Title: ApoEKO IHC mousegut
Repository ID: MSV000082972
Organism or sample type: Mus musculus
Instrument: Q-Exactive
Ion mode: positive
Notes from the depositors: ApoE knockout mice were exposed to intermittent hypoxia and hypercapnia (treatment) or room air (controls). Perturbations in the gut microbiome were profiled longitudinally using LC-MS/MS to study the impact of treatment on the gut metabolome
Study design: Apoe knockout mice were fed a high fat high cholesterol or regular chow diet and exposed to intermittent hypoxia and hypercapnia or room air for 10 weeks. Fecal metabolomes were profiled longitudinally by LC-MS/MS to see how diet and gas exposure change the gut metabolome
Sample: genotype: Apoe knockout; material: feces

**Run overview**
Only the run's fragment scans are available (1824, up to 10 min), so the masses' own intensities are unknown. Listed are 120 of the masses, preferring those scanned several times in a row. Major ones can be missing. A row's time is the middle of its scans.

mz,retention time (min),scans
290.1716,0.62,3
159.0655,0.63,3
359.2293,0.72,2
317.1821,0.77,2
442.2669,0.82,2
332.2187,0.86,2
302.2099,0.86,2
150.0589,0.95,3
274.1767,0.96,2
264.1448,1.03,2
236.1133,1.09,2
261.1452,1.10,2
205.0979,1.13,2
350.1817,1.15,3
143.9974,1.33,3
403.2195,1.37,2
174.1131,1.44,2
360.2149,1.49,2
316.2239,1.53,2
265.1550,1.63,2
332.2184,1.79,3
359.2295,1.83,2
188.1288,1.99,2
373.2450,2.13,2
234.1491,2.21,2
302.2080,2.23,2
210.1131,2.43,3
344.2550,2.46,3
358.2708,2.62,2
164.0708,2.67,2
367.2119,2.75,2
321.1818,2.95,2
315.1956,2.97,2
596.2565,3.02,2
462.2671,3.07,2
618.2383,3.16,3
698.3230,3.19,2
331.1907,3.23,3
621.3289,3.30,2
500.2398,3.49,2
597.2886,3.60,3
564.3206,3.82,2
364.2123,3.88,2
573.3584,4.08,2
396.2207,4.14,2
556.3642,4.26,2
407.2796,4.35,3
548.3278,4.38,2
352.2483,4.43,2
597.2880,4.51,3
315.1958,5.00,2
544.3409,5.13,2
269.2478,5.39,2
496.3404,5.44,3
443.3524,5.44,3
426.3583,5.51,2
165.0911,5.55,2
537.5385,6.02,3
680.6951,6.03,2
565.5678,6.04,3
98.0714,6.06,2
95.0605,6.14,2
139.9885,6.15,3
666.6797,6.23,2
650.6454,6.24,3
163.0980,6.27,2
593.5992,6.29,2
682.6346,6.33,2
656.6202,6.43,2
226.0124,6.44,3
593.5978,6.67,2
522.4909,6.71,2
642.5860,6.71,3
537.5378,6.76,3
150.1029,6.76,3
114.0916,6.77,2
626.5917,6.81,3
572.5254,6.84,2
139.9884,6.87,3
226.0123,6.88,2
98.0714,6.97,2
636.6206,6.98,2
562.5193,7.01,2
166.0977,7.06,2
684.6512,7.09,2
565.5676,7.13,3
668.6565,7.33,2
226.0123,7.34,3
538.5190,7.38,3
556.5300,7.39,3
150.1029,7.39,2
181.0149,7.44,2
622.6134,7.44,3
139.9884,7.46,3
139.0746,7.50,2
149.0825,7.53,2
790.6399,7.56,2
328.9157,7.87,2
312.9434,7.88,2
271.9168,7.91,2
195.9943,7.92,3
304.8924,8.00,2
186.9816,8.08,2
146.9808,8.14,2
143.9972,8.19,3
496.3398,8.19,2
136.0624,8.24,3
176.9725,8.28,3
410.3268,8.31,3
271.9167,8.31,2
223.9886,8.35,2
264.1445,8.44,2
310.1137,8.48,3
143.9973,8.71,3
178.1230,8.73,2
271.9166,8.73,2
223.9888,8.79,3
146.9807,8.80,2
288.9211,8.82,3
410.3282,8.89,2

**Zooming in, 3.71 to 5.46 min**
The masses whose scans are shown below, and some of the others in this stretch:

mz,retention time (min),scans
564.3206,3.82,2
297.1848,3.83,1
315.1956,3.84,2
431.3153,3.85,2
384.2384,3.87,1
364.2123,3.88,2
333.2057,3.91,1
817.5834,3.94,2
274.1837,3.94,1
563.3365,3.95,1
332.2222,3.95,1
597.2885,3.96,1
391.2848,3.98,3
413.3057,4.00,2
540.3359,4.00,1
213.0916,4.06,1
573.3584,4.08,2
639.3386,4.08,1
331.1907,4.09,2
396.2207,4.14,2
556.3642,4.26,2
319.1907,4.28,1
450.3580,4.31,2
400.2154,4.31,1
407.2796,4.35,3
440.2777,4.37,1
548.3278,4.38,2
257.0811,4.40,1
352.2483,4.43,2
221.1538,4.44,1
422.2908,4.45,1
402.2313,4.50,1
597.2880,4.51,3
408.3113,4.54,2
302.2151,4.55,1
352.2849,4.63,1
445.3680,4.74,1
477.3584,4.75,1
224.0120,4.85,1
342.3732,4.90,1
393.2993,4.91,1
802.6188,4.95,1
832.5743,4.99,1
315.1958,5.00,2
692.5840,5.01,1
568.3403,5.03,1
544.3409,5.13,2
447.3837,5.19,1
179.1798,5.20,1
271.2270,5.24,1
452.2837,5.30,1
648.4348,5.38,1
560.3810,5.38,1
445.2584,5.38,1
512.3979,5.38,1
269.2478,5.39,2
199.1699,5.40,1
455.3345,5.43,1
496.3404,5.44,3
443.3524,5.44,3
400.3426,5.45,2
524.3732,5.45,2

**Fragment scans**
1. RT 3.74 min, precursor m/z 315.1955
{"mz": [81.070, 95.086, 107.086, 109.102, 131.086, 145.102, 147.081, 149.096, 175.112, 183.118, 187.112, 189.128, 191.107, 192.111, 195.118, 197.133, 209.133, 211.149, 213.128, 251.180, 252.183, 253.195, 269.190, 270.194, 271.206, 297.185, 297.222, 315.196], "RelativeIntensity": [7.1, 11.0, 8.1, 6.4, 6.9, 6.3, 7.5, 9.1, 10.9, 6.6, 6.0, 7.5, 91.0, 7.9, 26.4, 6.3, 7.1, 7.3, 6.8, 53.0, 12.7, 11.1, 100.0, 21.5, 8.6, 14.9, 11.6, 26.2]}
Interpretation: Ion formula C20H27O3+; adduct and structure open.
Peak assignments:
315.196: C20H27O3+ (precursor)
297.185: C20H25O2+ loss of H2O
271.206: C19H27O+ loss of CO2
269.190: C19H25O+ loss of CH2O2
253.195: C19H25+ loss of CH2O3
251.180: C19H23+ loss of CH2O2 + H2O
213.128: C15H17O+ loss of C5H10O2
211.149: C16H19+ loss of C4H8O3
209.133: C16H17+ loss of C4H10O3
197.133: C15H17+ loss of C5H10O3
195.118: C15H15+ loss of C5H12O3
191.107: C12H15O2+ loss of C8H12O
189.128: C13H17O+ loss of C7H10O2
187.112: C13H15O+ loss of C7H12O2
183.118: C14H15+ loss of C6H12O3
175.112: C12H15O+ loss of C8H12O2
149.096: C10H13O+ loss of C10H14O2
147.081: C10H11O+ loss of C10H16O2
145.102: C11H13+ loss of C9H14O3
131.086: C10H11+ loss of C10H16O3
109.102: C8H13+
107.086: C8H11+
95.086: C7H11+
81.070: C6H9+
Possible structures for C20H28O4 [M+H-H2O]+ (probability):
CC(C)(O)c1ccc2c(c1)C(O)CC1C(C)(C(=O)O)CCCC21C, p=0.16
other, p=0.84

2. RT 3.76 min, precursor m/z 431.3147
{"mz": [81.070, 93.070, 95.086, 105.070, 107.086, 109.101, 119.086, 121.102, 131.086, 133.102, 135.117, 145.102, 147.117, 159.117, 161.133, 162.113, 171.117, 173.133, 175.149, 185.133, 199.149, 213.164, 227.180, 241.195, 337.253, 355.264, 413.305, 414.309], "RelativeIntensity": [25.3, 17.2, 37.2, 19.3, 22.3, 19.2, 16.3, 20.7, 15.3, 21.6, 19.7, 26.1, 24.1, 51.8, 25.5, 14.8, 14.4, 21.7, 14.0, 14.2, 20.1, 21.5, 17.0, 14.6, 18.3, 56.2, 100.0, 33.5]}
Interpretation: Ion formula C27H43O4+; adduct and structure open. Class: Steroids and steroid derivatives.
Peak assignments:
413.305: C27H41O3+ loss of H2O
355.264: C24H35O2+ loss of C3H8O2
337.253: C24H33O+
241.195: C18H25+ loss of C9H18O4
227.180: C17H23+
213.164: C16H21+
199.149: C15H19+
185.133: C14H17+
175.149: C13H19+
173.133: C13H17+
171.117: C13H15+
161.133: C12H17+
159.117: C12H15+
147.117: C11H15+
145.102: C11H13+
135.117: C10H15+
133.102: C10H13+
131.086: C10H11+
121.102: C9H13+
119.086: C9H11+
109.101: C8H13+
107.086: C8H11+
105.070: C8H9+
95.086: C7H11+
93.070: C7H9+
81.070: C6H9+

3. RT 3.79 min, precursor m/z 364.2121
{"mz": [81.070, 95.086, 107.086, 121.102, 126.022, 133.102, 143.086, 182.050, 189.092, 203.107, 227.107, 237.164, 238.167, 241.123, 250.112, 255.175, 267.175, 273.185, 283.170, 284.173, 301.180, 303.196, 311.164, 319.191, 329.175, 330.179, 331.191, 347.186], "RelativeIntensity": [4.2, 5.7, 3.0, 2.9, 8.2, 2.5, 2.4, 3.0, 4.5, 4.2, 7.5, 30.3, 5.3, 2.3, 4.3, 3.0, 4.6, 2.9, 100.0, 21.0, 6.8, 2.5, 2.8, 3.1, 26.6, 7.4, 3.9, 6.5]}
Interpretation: C20H30NO5+; most likely C20H26O5 as [M+NH4]+. No structure assigned. Class: Prenol lipids.
Peak assignments:
347.186: C20H27O5+ loss of NH3
329.175: C20H25O4+ loss of H2O + NH3
301.180: C19H25O3+ loss of CH5NO2
283.170: C19H23O2+
267.175: C19H23O+
237.164: C18H21+
203.107: C13H15O2+ loss of C7H15NO3
189.092: C12H13O2+ loss of C8H17NO3
95.086: C7H11+
81.070: C6H9+
Possible structures for C20H26O5 [M+NH4]+ (probability):
CC(C(=O)O)c1ccc2c(c1)C(O)CC1C(C)(C(=O)O)CCCC21C (in silico), p=0.08
CC(CO)c1ccc2c(c1)C(=O)CC1C(C)(C(=O)O)CCC(O)C21C, p=0.05
other, p=0.87

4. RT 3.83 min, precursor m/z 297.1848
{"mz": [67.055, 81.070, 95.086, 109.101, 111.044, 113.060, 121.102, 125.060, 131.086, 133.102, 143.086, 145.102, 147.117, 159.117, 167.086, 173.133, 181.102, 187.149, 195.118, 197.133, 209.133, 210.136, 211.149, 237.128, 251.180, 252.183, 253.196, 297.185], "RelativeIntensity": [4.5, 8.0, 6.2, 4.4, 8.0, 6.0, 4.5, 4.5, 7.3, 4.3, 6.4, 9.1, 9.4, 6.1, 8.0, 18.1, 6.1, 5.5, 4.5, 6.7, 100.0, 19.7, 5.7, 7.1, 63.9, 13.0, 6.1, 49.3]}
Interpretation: Ion formula C20H25O2+; adduct and structure open.
Peak assignments:
297.185: C20H25O2+ (precursor)
253.196: C19H25+ loss of CO2
251.180: C19H23+ loss of CH2O2
237.128: C17H17O+ loss of C3H8O
211.149: C16H19+ loss of C4H6O2
209.133: C16H17+ loss of C4H8O2
197.133: C15H17+ loss of C5H8O2
195.118: C15H15+ loss of C5H10O2
187.149: C14H19+ loss of C6H6O2
181.102: C14H13+ loss of C6H12O2
173.133: C13H17+ loss of C7H8O2
167.086: C13H11+ loss of C7H14O2
159.117: C12H15+ loss of C8H10O2
147.117: C11H15+ loss of C9H10O2
145.102: C11H13+ loss of C9H12O2
143.086: C11H11+ loss of C9H14O2
133.102: C10H13+ loss of C10H12O2
131.086: C10H11+ loss of C10H14O2
125.060: C7H9O2+ loss of C13H16
121.102: C9H13+ loss of C11H12O2
113.060: C6H9O2+ loss of C14H16
111.044: C6H7O2+ loss of C14H18
109.101: C8H13+ loss of C12H12O2
95.086: C7H11+
81.070: C6H9+
67.055: C5H7+

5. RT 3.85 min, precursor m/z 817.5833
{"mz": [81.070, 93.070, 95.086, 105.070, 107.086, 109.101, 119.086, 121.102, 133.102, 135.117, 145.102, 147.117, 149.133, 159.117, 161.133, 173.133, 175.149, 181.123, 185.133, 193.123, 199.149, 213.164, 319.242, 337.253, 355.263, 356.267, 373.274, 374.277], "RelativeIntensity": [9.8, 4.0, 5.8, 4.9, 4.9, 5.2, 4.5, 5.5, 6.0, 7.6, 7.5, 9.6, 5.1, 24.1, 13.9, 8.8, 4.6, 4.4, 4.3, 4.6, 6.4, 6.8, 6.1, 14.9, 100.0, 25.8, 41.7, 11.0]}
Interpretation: Ion formula C48H81O10+; adduct and structure open. Class: Steroids and steroid derivatives.
Peak assignments:
373.274: C24H37O3+
355.263: C24H35O2+
337.253: C24H33O+
319.242: C24H31+
213.164: C16H21+
199.149: C15H19+
193.123: C12H17O2+
185.133: C14H17+
181.123: C11H17O2+
175.149: C13H19+
173.133: C13H17+
161.133: C12H17+
159.117: C12H15+
149.133: C11H17+
147.117: C11H15+
145.102: C11H13+
135.117: C10H15+
133.102: C10H13+
121.102: C9H13+
119.086: C9H11+
109.101: C8H13+
107.086: C8H11+
105.070: C8H9+
95.086: C7H11+
93.070: C7H9+
81.070: C6H9+

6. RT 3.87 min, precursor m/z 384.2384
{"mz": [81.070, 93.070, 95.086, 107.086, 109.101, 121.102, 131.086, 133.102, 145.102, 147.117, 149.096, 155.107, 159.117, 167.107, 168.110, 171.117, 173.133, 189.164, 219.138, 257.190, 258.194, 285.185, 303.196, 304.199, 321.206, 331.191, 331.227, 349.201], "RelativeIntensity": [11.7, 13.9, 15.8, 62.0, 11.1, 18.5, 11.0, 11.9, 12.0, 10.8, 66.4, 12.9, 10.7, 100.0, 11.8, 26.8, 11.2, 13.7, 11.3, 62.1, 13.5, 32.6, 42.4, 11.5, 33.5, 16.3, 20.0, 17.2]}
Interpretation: C20H34NO6+; most likely C20H30O6 as [M+NH4]+. No structure assigned.
Peak assignments:
349.201: C20H29O5+ loss of H2O + NH3
331.191: C20H27O4+ loss of 2 H2O + NH3
321.206: C19H29O4+ loss of CH5NO2
303.196: C19H27O3+
285.185: C19H25O2+
257.190: C18H25O+
219.138: C14H19O2+ loss of C6H15NO4
189.164: C14H21+ loss of C6H13NO6
173.133: C13H17+
171.117: C13H15+
167.107: C10H15O2+
159.117: C12H15+
155.107: C9H15O2+
149.096: C10H13O+
147.117: C11H15+
145.102: C11H13+
133.102: C10H13+
131.086: C10H11+
121.102: C9H13+
109.101: C8H13+
107.086: C8H11+
95.086: C7H11+
93.070: C7H9+
81.070: C6H9+

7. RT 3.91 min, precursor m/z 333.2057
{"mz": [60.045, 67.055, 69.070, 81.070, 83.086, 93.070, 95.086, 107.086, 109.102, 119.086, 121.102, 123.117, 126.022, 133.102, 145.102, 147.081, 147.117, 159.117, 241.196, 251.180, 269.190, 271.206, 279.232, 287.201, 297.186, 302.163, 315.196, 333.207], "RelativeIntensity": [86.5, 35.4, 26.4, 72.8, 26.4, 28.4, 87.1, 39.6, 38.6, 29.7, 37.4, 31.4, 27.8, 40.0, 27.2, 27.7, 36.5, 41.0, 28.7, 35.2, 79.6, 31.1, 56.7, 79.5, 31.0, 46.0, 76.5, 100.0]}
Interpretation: Ion formula C20H29O4+; adduct and structure open.
Peak assignments:
333.207: C20H29O4+ (precursor)
315.196: C20H27O3+ loss of H2O
297.186: C20H25O2+ loss of 2 H2O
287.201: C19H27O2+ loss of CH2O2
271.206: C19H27O+ loss of CH2O3
269.190: C19H25O+ loss of CH2O2 + H2O
251.180: C19H23+
241.196: C18H25+ loss of C2H4O4
159.117: C12H15+ loss of C8H14O4
147.117: C11H15+ loss of C9H14O4
147.081: C10H11O+ loss of C10H18O3
145.102: C11H13+ loss of C9H16O4
133.102: C10H13+
123.117: C9H15+
121.102: C9H13+
119.086: C9H11+
109.102: C8H13+
107.086: C8H11+
95.086: C7H11+
93.070: C7H9+
83.086: C6H11+
81.070: C6H9+
69.070: C5H9+
67.055: C5H7+

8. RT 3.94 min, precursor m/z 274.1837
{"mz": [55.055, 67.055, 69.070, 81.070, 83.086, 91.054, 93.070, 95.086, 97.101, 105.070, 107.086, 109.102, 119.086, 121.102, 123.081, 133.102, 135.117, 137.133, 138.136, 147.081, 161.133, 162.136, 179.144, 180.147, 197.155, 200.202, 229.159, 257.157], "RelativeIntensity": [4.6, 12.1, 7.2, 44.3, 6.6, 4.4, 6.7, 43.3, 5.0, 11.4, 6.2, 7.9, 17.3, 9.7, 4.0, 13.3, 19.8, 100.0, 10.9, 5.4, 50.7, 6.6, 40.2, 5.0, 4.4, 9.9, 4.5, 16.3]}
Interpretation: Ion formula C14H28NO2S+; adduct and structure open.
Peak assignments:
257.157: C14H25O2S+ loss of NH3
200.202: C12H26NO+ loss of C2H2OS
197.155: C12H21O2+ loss of C2H7NS
179.144: C12H19O+
161.133: C12H17+
147.081: C10H11O+
137.133: C10H17+ loss of C4H11NO2S
135.117: C10H15+
133.102: C10H13+
121.102: C9H13+
119.086: C9H11+
109.102: C8H13+ loss of C6H15NO2S
107.086: C8H11+
105.070: C8H9+
97.101: C7H13+ loss of C7H15NO2S
95.086: C7H11+ loss of C7H17NO2S
93.070: C7H9+
91.054: C7H7+
83.086: C6H11+ loss of C8H17NO2S
81.070: C6H9+ loss of C8H19NO2S
69.070: C5H9+
67.055: C5H7+
55.055: C4H7+

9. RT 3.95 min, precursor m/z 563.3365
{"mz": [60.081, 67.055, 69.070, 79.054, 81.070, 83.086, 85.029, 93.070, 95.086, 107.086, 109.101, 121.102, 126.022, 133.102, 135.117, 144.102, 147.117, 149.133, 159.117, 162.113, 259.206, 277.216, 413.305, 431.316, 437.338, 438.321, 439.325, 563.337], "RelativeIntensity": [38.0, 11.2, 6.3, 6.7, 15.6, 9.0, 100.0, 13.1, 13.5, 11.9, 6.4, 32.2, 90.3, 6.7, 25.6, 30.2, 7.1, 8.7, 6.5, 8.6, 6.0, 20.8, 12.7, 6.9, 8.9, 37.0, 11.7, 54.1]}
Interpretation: C27H51N2O8S+; most likely C27H50N2O8S as [M+H]+. No structure assigned.
Peak assignments:
563.337: C27H51N2O8S+ (precursor)
438.321: C25H44NO5+ loss of C2H7NO3S
437.338: C25H45N2O4+ loss of C2H6O4S
277.216: C18H29O2+
259.206: C18H27O+
162.113: C7H16NO3+
159.117: C12H15+
149.133: C11H17+
147.117: C11H15+
144.102: C7H14NO2+
135.117: C10H15+
133.102: C10H13+
126.022: C2H8NO3S+
121.102: C9H13+
109.101: C8H13+
107.086: C8H11+
95.086: C7H11+
93.070: C7H9+
85.029: C4H5O2+
83.086: C6H11+
81.070: C6H9+
79.054: C6H7+
69.070: C5H9+
67.055: C5H7+
60.081: C3H10N+
Possible structures for C27H50N2O8S [M+H]+ (probability):
C[N+](C)(C)CC(CC(=O)[O-])OC(=O)CCCCCCCC=CCCCCCCCC(=O)NCCS(=O)(=O)O (in silico), p=0.19
other, p=0.81

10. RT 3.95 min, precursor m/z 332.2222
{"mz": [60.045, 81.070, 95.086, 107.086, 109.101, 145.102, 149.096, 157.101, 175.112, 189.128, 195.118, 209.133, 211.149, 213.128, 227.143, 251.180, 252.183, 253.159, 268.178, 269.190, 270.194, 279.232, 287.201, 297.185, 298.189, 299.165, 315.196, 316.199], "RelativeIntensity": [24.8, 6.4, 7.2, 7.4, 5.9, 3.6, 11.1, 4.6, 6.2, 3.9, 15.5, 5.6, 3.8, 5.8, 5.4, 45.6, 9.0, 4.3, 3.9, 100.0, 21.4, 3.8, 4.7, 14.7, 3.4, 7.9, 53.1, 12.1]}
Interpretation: Ion formula C20H30NO3+; adduct and structure open.
Peak assignments:
315.196: C20H27O3+ loss of NH3
297.185: C20H25O2+ loss of H2O + NH3
287.201: C19H27O2+ loss of CH3NO
269.190: C19H25O+ loss of CH5NO2
253.159: C18H21O+
251.180: C19H23+
227.143: C16H19O+ loss of C4H11NO2
213.128: C15H17O+ loss of C5H13NO2
175.112: C12H15O+ loss of C8H15NO2
157.101: C12H13+ loss of C8H17NO3
149.096: C10H13O+ loss of C10H17NO2
109.101: C8H13+
107.086: C8H11+
95.086: C7H11+
81.070: C6H9+

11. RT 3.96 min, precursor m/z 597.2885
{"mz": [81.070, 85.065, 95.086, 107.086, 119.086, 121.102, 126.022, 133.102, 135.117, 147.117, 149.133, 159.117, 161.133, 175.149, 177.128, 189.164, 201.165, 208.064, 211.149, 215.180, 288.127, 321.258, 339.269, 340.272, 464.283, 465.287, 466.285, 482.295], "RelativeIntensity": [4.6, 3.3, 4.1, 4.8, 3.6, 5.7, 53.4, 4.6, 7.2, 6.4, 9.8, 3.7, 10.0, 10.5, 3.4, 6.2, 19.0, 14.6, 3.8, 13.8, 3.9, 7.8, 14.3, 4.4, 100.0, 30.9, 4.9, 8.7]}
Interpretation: [M+NH4]+ of C26H45NO9S2: Taurochenodeoxycholic acid 3-sulfate, CC(CCC(=O)NCCS(=O)(=O)O)C1CCC2C3C(O)CC4CC(OS(=O)(=O)O)CCC4(C)C3CCC12C, or an isomer much like it. Class: Steroids and steroid derivatives.
Peak assignments:
466.285: C22H44NO7S+ loss of C4H5NO2S
339.269: C24H35O+
215.180: C16H23+
208.064: C7H14NO4S+
201.165: C15H21+
189.164: C14H21+
175.149: C13H19+
161.133: C12H17+
149.133: C11H17+
147.117: C11H15+
135.117: C10H15+
133.102: C10H13+
126.022: C2H8NO3S+
121.102: C9H13+
107.086: C8H11+
95.086: C7H11+
81.070: C6H9+
Possible structures for C26H45NO9S2 [M+NH4]+ (probability):
Taurochenodeoxycholic acid 3-sulfate, CC(CCC(=O)NCCS(=O)(=O)O)C1CCC2C3C(O)CC4CC(OS(=O)(=O)O)CCC4(C)C3CCC12C, p=0.38
Taurochenodeoxycholic acid 7-sulfate, CC(CCC(=O)NCCS(=O)(=O)O)C1CCC2C3C(OS(=O)(=O)O)CC4CC(O)CCC4(C)C3CCC12C, p=0.12
taurodeoxycholic acid 3-sulfate, CC(CCC(=O)NCCS(=O)(=O)O)C1CCC2C3CCC4CC(OS(=O)(=O)O)CCC4(C)C3CC(O)C12C, p=0.09
other, p=0.41

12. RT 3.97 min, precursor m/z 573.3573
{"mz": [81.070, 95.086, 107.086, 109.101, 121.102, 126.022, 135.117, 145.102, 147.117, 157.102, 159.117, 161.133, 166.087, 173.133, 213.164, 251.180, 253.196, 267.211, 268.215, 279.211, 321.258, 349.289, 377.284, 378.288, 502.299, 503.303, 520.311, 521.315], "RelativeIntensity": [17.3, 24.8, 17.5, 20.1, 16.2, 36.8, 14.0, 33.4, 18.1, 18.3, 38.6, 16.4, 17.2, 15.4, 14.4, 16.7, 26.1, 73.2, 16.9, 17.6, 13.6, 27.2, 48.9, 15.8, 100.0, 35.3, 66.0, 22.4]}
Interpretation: C29H53N2O7S+; most likely C29H49NO7S as [M+NH4]+. No structure assigned. Class: Steroids and steroid derivatives.
Peak assignments:
520.311: C29H46NO5S+ loss of 2 H2O + NH3
502.299: C29H44NO4S+
321.258: C16H37N2O2S+
267.211: C20H27+
253.196: C19H25+
213.164: C16H21+
173.133: C13H17+
166.087: C9H12NO2+
161.133: C12H17+
159.117: C12H15+
157.102: C12H13+
147.117: C11H15+
145.102: C11H13+
135.117: C10H15+
126.022: C2H8NO3S+
121.102: C9H13+
109.101: C8H13+
107.086: C8H11+
95.086: C7H11+
81.070: C6H9+

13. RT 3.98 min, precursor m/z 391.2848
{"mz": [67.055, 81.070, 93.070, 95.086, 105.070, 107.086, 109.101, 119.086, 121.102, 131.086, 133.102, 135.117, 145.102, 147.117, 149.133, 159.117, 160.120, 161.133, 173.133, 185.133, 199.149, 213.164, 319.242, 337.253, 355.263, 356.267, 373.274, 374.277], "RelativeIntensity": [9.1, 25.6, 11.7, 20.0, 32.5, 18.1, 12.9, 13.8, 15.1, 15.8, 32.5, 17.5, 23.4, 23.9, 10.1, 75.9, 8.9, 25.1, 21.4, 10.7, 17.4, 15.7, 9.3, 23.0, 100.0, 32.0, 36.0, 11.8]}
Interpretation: Ion formula C24H39O4+; adduct and structure open. Class: Steroids and steroid derivatives.
Peak assignments:
373.274: C24H37O3+ loss of H2O
355.263: C24H35O2+ loss of 2 H2O
337.253: C24H33O+ loss of 3 H2O
319.242: C24H31+
213.164: C16H21+ loss of C8H18O4
199.149: C15H19+ loss of C9H20O4
185.133: C14H17+
173.133: C13H17+
161.133: C12H17+
159.117: C12H15+
149.133: C11H17+
147.117: C11H15+
145.102: C11H13+
135.117: C10H15+
133.102: C10H13+
131.086: C10H11+
121.102: C9H13+
119.086: C9H11+
109.101: C8H13+
107.086: C8H11+
105.070: C8H9+
95.086: C7H11+
93.070: C7H9+
81.070: C6H9+
67.055: C5H7+

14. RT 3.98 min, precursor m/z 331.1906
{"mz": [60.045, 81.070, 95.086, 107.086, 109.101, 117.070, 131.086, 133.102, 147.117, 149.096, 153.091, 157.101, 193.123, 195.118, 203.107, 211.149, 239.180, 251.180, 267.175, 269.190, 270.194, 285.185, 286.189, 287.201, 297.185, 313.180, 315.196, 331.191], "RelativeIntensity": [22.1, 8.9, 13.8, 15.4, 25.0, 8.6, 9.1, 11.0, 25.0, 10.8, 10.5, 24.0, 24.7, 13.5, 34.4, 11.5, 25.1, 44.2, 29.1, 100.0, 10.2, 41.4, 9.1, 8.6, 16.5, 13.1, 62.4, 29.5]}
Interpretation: Ion formula C20H27O4+; adduct and structure open. Class: Prenol lipids.
Peak assignments:
331.191: C20H27O4+ (precursor)
313.180: C20H25O3+ loss of H2O
287.201: C19H27O2+ loss of CO2
285.185: C19H25O2+ loss of CH2O2
269.190: C19H25O+ loss of CH2O3
267.175: C19H23O+ loss of CH2O2 + H2O
251.180: C19H23+ loss of CH4O4
239.180: C18H23+ loss of C2H4O4
211.149: C16H19+ loss of C4H8O4
203.107: C13H15O2+ loss of C7H12O2
195.118: C15H15+ loss of C5H12O4
193.123: C12H17O2+ loss of C8H10O2
157.101: C12H13+ loss of C8H14O4
153.091: C9H13O2+ loss of C11H14O2
149.096: C10H13O+ loss of C10H14O3
147.117: C11H15+ loss of C9H12O4
133.102: C10H13+ loss of C10H14O4
131.086: C10H11+
117.070: C9H9+
109.101: C8H13+
107.086: C8H11+
95.086: C7H11+
81.070: C6H9+

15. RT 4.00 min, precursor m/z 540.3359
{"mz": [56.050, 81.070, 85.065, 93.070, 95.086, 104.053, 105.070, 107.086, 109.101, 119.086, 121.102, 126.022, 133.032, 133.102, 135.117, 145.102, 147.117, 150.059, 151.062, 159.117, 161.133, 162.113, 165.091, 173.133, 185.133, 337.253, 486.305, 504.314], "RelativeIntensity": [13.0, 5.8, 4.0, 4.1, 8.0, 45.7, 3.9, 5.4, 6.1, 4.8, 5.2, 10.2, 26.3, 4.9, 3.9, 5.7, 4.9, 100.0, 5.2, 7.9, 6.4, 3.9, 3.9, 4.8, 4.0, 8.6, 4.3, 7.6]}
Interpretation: C29H50NO6S+; most likely C29H49NO6S as [M+H]+. No structure assigned. Class: Steroids and steroid derivatives.
Peak assignments:
504.314: C29H46NO4S+ loss of 2 H2O
486.305: C29H44NO3S+ loss of 3 H2O
173.133: C13H17+
161.133: C12H17+
159.117: C12H15+
150.059: C5H12NO2S+
147.117: C11H15+
145.102: C11H13+
133.102: C10H13+
133.032: C5H9O2S+
126.022: C2H8NO3S+
121.102: C9H13+
119.086: C9H11+
109.101: C8H13+
107.086: C8H11+
104.053: C4H10NS+
95.086: C7H11+
93.070: C7H9+
81.070: C6H9+
56.050: C3H6N+

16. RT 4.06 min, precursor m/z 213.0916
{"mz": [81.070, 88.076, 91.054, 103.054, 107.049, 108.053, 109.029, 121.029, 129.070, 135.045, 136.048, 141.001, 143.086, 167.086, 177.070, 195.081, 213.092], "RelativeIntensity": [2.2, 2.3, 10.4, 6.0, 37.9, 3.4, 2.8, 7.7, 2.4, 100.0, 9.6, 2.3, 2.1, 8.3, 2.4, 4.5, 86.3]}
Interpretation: Ion formula C14H13O2+; adduct and structure open. Class: Stilbenes.
Peak assignments:
213.092: C14H13O2+ (precursor)
195.081: C14H11O+ loss of H2O
167.086: C13H11+ loss of CH2O2
135.045: C8H7O2+ loss of C6H6
121.029: C7H5O2+ loss of C7H8
107.049: C7H7O+ loss of C7H6O
103.054: C8H7+ loss of C6H6O2
91.054: C7H7+ loss of C7H6O2

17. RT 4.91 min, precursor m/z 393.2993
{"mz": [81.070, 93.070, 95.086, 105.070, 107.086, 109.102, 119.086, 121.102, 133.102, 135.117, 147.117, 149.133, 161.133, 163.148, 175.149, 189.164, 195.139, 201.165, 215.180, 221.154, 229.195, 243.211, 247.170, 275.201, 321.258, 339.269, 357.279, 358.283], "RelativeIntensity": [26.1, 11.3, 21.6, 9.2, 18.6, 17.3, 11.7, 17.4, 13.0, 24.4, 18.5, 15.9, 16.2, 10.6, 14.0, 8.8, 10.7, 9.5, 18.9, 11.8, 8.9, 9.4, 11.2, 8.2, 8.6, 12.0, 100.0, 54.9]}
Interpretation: [M+H]+, C24H40O4, CC(CCC(=O)O)C1CCC2C3C(O)CC4CC(O)CCC4(C)C3CCC12C, ChenoDeoxyCholic acid [level 2] The spectrum does not separate it from CC(CCC(=O)O)C1CCC2C3CCC4C(O)C(O)CCC4(C)C3CCC12C. Class: Lipids and lipid-like molecules > Steroids and steroid derivatives.
Peak assignments:
357.279: C24H37O2+ loss of 2 H2O
339.269: C24H35O+ loss of 3 H2O
321.258: C24H33+
275.201: C18H27O2+ loss of C6H14O2
247.170: C16H23O2+ loss of C8H18O2
243.211: C18H27+ loss of C6H14O4
229.195: C17H25+ loss of C7H16O4
221.154: C14H21O2+ loss of C10H20O2
215.180: C16H23+ loss of C8H18O4
201.165: C15H21+ loss of C9H20O4
195.139: C12H19O2+ loss of C12H22O2
189.164: C14H21+
175.149: C13H19+
163.148: C12H19+
161.133: C12H17+
149.133: C11H17+
147.117: C11H15+
135.117: C10H15+
133.102: C10H13+
121.102: C9H13+
119.086: C9H11+
109.102: C8H13+
107.086: C8H11+
105.070: C8H9+
95.086: C7H11+
93.070: C7H9+
81.070: C6H9+

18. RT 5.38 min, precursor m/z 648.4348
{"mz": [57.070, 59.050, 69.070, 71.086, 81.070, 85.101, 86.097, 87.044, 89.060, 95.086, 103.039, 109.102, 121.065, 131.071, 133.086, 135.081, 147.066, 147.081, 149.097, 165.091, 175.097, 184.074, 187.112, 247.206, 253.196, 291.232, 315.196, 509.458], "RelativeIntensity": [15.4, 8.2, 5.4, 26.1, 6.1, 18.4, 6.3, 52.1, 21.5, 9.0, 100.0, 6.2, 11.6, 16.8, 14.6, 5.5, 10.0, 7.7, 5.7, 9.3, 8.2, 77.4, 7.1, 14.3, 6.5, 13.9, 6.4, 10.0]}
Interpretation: Small ions: 149.097 C10H13O+, 135.081 C9H11O+, 133.086 C6H13O3+, 131.071 C6H11O3+, 121.065 C8H9O+, 109.102 C8H13+, 103.039 C4H7O3+, 95.086 C7H11+, 89.060 C4H9O2+, 87.044 C4H7O2+, 86.097 C5H12N+, 85.101 C6H13+, 81.070 C6H9+, 71.086 C5H11+, 69.070 C5H9+, 59.050 C3H7O+, 57.070 C4H9+. Possible markers: 89.060 (polyethylene glycol unit). No formula scored well. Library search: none.

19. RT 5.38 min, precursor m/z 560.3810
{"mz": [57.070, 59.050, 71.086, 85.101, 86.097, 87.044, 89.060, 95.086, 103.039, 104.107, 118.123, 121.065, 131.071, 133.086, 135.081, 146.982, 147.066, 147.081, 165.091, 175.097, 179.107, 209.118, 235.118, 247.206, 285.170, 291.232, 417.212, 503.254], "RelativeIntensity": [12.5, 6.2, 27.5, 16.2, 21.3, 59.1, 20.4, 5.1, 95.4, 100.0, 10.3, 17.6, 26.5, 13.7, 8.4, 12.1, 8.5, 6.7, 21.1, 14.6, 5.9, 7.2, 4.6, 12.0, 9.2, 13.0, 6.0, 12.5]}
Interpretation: Ion formula C29H54NO9+; adduct and structure open.
Peak assignments:
417.212: C20H33O9+ loss of C9H21N
291.232: C19H31O2+
285.170: C15H25O5+
247.206: C17H27O+
235.118: C10H19O6+
209.118: C12H17O3+
179.107: C11H15O2+
175.097: C8H15O4+
165.091: C10H13O2+
147.081: C10H11O+
147.066: C6H11O4+
135.081: C9H11O+
133.086: C6H13O3+
131.071: C6H11O3+
121.065: C8H9O+
103.039: C4H7O3+
95.086: C7H11+
89.060: C4H9O2+
87.044: C4H7O2+
85.101: C6H13+
71.086: C5H11+
59.050: C3H7O+
57.070: C4H9+

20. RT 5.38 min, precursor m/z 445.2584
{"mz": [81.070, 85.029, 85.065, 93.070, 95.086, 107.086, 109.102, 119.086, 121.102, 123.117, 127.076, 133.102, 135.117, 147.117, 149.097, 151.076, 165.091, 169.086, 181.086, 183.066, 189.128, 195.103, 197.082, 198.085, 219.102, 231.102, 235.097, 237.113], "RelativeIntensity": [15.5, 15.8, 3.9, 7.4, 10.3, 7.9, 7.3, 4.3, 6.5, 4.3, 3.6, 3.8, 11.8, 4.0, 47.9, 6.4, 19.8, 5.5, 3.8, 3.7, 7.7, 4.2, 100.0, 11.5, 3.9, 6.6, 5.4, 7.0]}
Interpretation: Best ion formula, uncertain: C26H37O6+.
Peak assignments:
237.113: C13H17O4+
235.097: C13H15O4+
231.102: C14H15O3+
197.082: C10H13O4+
195.103: C11H15O3+
189.128: C13H17O+
169.086: C9H13O3+
165.091: C10H13O2+
151.076: C9H11O2+
149.097: C10H13O+
147.117: C11H15+
135.117: C10H15+
123.117: C9H15+
121.102: C9H13+
119.086: C9H11+
109.102: C8H13+
107.086: C8H11+
95.086: C7H11+
93.070: C7H9+
85.029: C4H5O2+
81.070: C6H9+

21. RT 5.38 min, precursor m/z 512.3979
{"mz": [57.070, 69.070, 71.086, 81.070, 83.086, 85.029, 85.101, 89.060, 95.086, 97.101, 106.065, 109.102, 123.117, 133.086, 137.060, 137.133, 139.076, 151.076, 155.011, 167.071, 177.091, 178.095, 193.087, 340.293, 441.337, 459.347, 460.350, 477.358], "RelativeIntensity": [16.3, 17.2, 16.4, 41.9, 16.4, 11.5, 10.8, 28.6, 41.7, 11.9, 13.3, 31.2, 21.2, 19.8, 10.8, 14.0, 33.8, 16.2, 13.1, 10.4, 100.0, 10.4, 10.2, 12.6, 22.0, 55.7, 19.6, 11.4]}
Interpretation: Best ion formula, uncertain: C29H54NO6+. This scan alone may not settle the call.
Peak assignments:
477.358: C29H49O5+ loss of H2O + NH3
459.347: C29H47O4+ loss of 2 H2O + NH3
441.337: C29H45O3+
193.087: C11H13O3+
177.091: C11H13O2+
167.071: C9H11O3+
151.076: C9H11O2+
139.076: C8H11O2+
137.133: C10H17+
137.060: C8H9O2+
123.117: C9H15+
109.102: C8H13+
97.101: C7H13+
95.086: C7H11+
85.101: C6H13+
85.029: C4H5O2+
83.086: C6H11+
81.070: C6H9+
71.086: C5H11+
69.070: C5H9+
57.070: C4H9+

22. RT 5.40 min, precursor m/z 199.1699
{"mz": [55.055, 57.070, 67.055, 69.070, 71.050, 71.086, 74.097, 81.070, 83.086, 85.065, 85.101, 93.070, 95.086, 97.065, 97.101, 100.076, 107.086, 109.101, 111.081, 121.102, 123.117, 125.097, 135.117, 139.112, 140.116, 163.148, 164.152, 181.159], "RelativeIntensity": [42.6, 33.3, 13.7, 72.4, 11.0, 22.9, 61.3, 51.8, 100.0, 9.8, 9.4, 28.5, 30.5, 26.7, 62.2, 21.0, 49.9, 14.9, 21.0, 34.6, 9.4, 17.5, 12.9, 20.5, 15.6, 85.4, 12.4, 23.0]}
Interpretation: Ion formula C12H23O2+; adduct and structure open.
Peak assignments:
181.159: C12H21O+ loss of H2O
163.148: C12H19+ loss of 2 H2O
139.112: C9H15O+ loss of C3H8O
135.117: C10H15+
125.097: C8H13O+ loss of C4H10O
123.117: C9H15+ loss of C3H8O2
121.102: C9H13+
111.081: C7H11O+ loss of C5H12O
109.101: C8H13+ loss of C4H10O2
107.086: C8H11+
97.101: C7H13+ loss of C5H10O2
97.065: C6H9O+ loss of C6H14O
95.086: C7H11+ loss of C5H12O2
93.070: C7H9+
85.101: C6H13+ loss of C6H10O2
85.065: C5H9O+ loss of C7H14O
83.086: C6H11+ loss of C6H12O2
81.070: C6H9+ loss of C6H14O2
71.086: C5H11+ loss of C7H12O2
71.050: C4H7O+ loss of C8H16O
69.070: C5H9+ loss of C7H14O2
67.055: C5H7+ loss of C7H16O2
57.070: C4H9+ loss of C8H14O2
55.055: C4H7+ loss of C8H16O2

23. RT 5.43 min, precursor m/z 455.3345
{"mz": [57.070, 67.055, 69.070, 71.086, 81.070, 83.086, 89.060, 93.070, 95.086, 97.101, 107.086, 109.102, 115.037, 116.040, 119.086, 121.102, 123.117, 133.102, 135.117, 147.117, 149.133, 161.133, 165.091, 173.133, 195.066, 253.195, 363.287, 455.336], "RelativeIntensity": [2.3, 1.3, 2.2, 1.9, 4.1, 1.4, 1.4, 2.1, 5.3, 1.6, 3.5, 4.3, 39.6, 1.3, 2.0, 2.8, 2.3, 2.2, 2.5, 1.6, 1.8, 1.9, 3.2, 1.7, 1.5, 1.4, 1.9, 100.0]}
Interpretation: Best ion formula, uncertain: C24H48NaO6+. This scan alone may not settle the call.
Peak assignments:
455.336: C24H48NaO6+ (precursor)
363.287: C21H40NaO3+ loss of C3H8O3
173.133: C13H17+
165.091: C10H13O2+
161.133: C12H17+
149.133: C11H17+
147.117: C11H15+
135.117: C10H15+
133.102: C10H13+
123.117: C9H15+
121.102: C9H13+
119.086: C9H11+
115.037: C3H8NaO3+
109.102: C8H13+
107.086: C8H11+
95.086: C7H11+
93.070: C7H9+
81.070: C6H9+
71.086: C5H11+
69.070: C5H9+
57.070: C4H9+

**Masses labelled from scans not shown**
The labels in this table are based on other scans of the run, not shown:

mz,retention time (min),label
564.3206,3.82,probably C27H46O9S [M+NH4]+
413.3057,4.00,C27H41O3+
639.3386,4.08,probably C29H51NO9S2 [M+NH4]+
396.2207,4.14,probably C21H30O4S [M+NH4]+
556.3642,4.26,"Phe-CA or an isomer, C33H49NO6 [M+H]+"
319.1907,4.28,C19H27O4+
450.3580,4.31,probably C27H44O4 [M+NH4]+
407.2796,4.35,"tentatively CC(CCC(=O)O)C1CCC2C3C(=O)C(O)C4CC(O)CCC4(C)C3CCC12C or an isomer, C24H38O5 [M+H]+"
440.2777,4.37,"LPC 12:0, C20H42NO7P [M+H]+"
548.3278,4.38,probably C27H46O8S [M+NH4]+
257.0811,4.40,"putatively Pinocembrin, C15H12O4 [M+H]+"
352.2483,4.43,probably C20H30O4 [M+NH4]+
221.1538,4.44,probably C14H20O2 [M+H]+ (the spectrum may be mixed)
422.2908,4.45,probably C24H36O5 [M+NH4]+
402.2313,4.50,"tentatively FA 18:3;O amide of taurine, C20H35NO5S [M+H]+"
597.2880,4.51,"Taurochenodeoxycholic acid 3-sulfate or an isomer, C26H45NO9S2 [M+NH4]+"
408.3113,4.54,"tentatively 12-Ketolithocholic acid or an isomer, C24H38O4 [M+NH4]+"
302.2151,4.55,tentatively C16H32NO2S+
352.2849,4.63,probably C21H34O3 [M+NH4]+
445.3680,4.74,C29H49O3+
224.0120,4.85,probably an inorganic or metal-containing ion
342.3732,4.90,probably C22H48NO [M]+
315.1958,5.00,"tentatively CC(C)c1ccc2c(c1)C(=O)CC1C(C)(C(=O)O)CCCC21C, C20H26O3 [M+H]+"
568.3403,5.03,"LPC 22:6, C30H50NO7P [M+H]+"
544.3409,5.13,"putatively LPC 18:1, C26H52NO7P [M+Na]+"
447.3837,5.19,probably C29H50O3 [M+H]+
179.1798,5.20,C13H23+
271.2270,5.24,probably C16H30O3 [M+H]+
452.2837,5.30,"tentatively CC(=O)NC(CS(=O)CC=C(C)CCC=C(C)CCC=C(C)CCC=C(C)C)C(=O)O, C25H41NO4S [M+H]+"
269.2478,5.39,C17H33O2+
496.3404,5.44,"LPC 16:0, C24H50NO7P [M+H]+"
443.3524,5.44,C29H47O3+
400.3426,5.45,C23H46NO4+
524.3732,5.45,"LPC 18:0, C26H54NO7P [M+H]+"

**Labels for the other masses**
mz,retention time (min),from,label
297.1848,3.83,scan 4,C20H25O2+
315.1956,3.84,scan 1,C20H27O3+
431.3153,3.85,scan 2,C27H43O4+
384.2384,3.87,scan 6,probably C20H30O6 [M+NH4]+
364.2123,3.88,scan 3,probably C20H26O5 [M+NH4]+
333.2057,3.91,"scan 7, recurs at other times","C20H29O4+ (perhaps background, or a peak's tail)"
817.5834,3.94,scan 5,C48H81O10+
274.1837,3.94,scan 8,C14H28NO2S+
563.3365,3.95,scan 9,probably C27H50N2O8S [M+H]+
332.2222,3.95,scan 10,C20H30NO3+
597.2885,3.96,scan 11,"Taurochenodeoxycholic acid 3-sulfate or an isomer, C26H45NO9S2 [M+NH4]+"
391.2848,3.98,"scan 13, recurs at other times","C24H39O4+ (perhaps background, or a peak's tail)"
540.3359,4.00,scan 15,probably C29H49NO6S [M+H]+
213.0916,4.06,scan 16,C14H13O2+
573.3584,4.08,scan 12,probably C29H49NO7S [M+NH4]+
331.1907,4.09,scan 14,C20H27O4+
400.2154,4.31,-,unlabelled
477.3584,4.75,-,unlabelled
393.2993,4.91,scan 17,"putatively ChenoDeoxyCholic acid or an isomer, C24H40O4 [M+H]+"
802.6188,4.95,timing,probably [2M+NH4]+ of the molecule that gives 393.2993 (putatively ChenoDeoxyCholic acid or an isomer)
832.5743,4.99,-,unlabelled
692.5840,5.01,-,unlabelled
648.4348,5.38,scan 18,unlabelled
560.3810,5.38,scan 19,C29H54NO9+
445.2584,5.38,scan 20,tentatively C26H37O6+
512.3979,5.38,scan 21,tentatively C29H54NO6+
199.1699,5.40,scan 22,C12H23O2+
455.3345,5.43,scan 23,tentatively C24H48NaO6+

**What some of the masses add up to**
- At 4.91 min, 2 masses probably come from one molecule, putatively ChenoDeoxyCholic acid or an isomer (C24H40O4): 393.2993 [M+H]+ and 802.6188 [2M+NH4]+.